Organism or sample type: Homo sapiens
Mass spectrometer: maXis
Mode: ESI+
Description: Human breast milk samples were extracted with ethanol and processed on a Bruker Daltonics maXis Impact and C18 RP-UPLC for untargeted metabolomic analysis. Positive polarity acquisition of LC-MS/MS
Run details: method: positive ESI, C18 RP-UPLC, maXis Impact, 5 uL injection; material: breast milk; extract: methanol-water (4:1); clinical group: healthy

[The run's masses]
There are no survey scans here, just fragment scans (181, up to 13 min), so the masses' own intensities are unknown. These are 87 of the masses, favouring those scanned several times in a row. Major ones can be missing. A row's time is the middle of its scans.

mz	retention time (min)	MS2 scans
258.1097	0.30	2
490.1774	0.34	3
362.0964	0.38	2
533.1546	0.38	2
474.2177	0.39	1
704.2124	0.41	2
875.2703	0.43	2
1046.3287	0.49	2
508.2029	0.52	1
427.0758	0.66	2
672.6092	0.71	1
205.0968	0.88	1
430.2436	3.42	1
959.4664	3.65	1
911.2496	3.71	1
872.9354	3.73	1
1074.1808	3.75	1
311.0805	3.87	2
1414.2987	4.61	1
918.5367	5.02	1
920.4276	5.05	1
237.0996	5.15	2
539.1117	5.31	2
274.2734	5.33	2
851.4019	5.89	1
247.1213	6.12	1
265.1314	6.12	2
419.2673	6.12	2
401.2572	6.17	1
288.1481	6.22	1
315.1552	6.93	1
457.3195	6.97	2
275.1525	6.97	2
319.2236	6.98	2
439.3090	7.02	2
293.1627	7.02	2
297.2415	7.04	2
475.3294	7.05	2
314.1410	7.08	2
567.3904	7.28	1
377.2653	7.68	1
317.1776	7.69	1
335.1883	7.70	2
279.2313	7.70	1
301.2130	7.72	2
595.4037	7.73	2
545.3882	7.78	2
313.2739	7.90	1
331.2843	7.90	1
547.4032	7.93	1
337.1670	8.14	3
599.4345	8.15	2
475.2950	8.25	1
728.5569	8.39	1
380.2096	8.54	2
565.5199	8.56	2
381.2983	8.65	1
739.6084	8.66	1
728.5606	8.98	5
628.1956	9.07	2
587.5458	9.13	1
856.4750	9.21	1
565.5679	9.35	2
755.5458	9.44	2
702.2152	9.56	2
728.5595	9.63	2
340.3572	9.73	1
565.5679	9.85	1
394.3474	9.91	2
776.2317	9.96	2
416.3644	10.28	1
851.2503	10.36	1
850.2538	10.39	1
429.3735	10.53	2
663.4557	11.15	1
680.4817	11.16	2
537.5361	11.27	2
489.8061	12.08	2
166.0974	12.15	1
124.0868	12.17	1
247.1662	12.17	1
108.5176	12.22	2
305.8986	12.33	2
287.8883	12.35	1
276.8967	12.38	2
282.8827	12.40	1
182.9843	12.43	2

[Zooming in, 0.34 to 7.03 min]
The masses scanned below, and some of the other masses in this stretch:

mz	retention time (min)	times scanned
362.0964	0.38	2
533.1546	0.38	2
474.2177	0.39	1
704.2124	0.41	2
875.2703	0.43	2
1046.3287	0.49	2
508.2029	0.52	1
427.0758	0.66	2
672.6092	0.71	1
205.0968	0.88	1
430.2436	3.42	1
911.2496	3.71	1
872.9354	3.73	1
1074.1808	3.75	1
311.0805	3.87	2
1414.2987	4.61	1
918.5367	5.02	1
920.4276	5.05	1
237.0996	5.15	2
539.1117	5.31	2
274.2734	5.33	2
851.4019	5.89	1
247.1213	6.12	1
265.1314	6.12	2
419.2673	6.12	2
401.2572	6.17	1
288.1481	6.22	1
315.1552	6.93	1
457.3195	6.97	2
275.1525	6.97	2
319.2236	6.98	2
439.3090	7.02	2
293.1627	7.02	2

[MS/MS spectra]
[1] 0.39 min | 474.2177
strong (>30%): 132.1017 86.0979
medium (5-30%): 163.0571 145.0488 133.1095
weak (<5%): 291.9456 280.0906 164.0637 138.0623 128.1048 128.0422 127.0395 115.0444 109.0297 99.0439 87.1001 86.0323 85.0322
Best ion formula, uncertain: C18H36NO13+. This ion alone may not settle the call.
Fragment ions:
  145.0488 = C6H9O4+
  132.1017 = C6H14NO2+

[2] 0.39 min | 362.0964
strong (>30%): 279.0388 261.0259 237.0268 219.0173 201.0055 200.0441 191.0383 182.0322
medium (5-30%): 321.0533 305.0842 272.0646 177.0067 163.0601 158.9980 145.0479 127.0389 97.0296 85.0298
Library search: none. No confident formula. Precursor loses C6H10O5 to 200.0441, C6H12O6 to 182.0322.

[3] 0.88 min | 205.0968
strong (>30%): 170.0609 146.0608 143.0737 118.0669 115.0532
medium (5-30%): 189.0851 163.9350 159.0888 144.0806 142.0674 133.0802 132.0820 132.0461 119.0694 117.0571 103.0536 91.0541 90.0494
Likely formula C11H12N2O2 ([M+H]+, ion C11H13N2O2+). This scan alone may not settle the call.
Fragment ions:
  170.0609 = C11H8NO+ (loss of H2O + NH3)
  146.0608 = C9H8NO+ (loss of C2H5NO)
  144.0806 = C10H10N+ (loss of CH3NO2)
  143.0737 = C10H9N+•
  117.0571 = C8H7N+•
  115.0532 = C9H7+ (loss of C2H6N2O2)
  103.0536 = C8H7+ (loss of C3H6N2O2)
  91.0541 = C7H7+ (loss of C4H6N2O2)

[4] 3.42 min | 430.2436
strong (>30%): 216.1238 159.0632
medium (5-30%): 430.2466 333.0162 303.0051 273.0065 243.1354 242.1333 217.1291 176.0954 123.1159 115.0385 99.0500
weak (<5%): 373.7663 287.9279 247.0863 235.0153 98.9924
Best ion formula, uncertain: C21H36NO8+. This scan alone may not settle the call.
Fragment ions:
  430.2466 = C21H36NO8+ precursor
  216.1238 = C10H18NO4+
  123.1159 = C9H15+
  115.0385 = C5H7O3+

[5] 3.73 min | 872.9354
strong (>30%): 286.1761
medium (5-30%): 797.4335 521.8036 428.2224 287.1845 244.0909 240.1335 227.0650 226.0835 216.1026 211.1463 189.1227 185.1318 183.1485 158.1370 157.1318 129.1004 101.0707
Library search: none. No confident formula. By mass alone: 101.0707 C4H9N2O+.

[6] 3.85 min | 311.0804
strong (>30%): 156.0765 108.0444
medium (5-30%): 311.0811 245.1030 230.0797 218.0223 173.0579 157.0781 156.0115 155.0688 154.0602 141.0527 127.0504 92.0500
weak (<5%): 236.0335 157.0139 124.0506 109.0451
Likely Sulfadimethoxine, COc1cc(NS(=O)(=O)c2ccc(N)cc2)nc(OC)n1 (C12H14N4O4S, [M+H]+). Likely class: Benzene and substituted derivatives.
Fragment ions:
  311.0811 = C12H15N4O4S+ precursor
  245.1030 = C12H13N4O2+ (loss of H2O2S)
  230.0797 = C11H10N4O2+•
  218.0223 = C6H8N3O4S+ from *S(=O)(=O)Nc1cc(OC)nc(OC)n1
  173.0579 = C9H7N3O+•
  156.0765 = C6H10N3O2+ from *Nc1cc(OC)nc(OC)n1
  156.0115 = C6H6NO2S+ from *S(=O)(=O)c1ccc(N)cc1
  154.0602 = C6H8N3O2+ from *Nc1cc(OC)nc(OC)n1
  127.0504 = C5H7N2O2+ (loss of C7H8N2O2S)
  108.0444 = C6H6NO+
  92.0500 = C6H6N+ from *c1ccc(N)cc1
Ranked candidates for C12H14N4O4S [M+H]+:
  Sulfadimethoxine, COc1cc(NS(=O)(=O)c2ccc(N)cc2)nc(OC)n1: 78%
  sulphamoprine, COc1cc(OC)nc(NS(=O)(=O)c2ccc(N)cc2)n1: 9%
  Sulfadoxine, COc1ncnc(NS(=O)(=O)c2ccc(N)cc2)c1OC: 5%
  something else: 8%

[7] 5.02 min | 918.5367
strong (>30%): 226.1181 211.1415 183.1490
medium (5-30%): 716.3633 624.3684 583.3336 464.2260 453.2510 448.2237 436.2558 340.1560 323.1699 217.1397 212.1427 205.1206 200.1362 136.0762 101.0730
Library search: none. No confident formula. By mass alone: 136.0762 C8H10NO+. Commonly read as 136.0762 (tyrosine immonium), though other structures fit.

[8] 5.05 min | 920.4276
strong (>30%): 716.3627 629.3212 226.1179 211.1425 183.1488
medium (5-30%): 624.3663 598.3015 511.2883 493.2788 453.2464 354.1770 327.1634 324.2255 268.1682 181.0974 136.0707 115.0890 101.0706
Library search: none. No confident formula. By mass alone: 101.0706 C4H9N2O+.

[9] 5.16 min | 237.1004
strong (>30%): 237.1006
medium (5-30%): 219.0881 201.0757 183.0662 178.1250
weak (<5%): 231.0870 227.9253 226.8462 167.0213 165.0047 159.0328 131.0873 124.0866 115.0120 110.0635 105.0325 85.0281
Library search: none. No confident formula. By mass alone: 85.0281 C4H5O2+.

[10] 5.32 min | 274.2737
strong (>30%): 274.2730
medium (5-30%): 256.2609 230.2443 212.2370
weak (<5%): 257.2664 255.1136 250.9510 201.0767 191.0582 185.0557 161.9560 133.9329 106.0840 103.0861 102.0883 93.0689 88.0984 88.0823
Best ion formula, uncertain: C16H36NO2+.

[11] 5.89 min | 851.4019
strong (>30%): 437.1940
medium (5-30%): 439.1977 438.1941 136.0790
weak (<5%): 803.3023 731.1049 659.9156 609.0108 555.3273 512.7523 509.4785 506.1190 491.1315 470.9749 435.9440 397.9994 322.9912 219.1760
Best ion formula, uncertain: C48H60NaO12+. This scan alone may not settle the call.
Fragment ions:
  438.1941 = C31H27NaO+•

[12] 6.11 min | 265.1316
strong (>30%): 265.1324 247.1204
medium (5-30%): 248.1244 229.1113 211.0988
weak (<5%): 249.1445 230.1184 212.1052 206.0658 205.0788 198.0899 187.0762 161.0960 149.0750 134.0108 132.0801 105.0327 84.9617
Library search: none. Formula candidates: C10H22N2O4P+ 0.18. Precursor loses H2O to 247.1204, 2 H2O to 229.1113, 3 H2O to 211.0988.

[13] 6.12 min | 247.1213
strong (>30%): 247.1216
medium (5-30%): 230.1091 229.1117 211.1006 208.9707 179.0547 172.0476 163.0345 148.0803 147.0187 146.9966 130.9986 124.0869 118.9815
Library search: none. Formula candidates: C9H19N4O2S+ 0.14. Precursor loses H2O to 229.1117, 2 H2O to 211.1006. By mass alone: 124.0869 C6H10N3+.

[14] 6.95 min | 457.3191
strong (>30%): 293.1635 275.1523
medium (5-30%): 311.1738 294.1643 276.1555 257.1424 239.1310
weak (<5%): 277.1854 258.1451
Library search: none. Formula candidates: C24H46N2O4P+ 0.49.

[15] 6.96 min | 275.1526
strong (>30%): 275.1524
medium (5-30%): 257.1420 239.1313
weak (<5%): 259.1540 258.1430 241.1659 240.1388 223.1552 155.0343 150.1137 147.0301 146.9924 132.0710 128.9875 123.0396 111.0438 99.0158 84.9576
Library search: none. No confident formula. Precursor loses H2O to 257.1420, 2 H2O to 239.1313.

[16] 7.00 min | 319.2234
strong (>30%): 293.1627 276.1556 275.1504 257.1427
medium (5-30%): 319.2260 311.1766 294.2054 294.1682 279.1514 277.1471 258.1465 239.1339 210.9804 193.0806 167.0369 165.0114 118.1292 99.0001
Best ion formula, uncertain: C18H32NaO3+. This ion alone may not settle the call. Some main peaks are unassigned, so the spectrum may be mixed.

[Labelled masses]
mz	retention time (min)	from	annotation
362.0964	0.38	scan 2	unlabelled
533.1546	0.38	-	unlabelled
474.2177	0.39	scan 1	tentatively C18H36NO13+
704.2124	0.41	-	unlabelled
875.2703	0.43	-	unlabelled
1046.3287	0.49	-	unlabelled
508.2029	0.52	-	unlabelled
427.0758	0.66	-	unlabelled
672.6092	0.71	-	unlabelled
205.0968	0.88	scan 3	probably C11H12N2O2 [M+H]+
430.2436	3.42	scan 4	tentatively C21H36NO8+
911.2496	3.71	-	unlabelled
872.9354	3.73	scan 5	unlabelled
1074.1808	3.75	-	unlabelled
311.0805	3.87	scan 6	likely Sulfadimethoxine, C12H14N4O4S [M+H]+, often an added standard
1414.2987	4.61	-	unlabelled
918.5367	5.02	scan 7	unlabelled
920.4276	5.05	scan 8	unlabelled
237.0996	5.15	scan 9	unlabelled
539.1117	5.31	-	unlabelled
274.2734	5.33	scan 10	tentatively C16H36NO2+
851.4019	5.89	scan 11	tentatively C48H60NaO12+
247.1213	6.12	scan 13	unlabelled
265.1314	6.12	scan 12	unlabelled
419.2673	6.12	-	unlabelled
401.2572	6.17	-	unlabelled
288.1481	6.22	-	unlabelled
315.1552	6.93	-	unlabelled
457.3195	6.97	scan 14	unlabelled
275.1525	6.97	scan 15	unlabelled
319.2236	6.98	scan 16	tentatively C18H32NaO3+ (the spectrum may be mixed)
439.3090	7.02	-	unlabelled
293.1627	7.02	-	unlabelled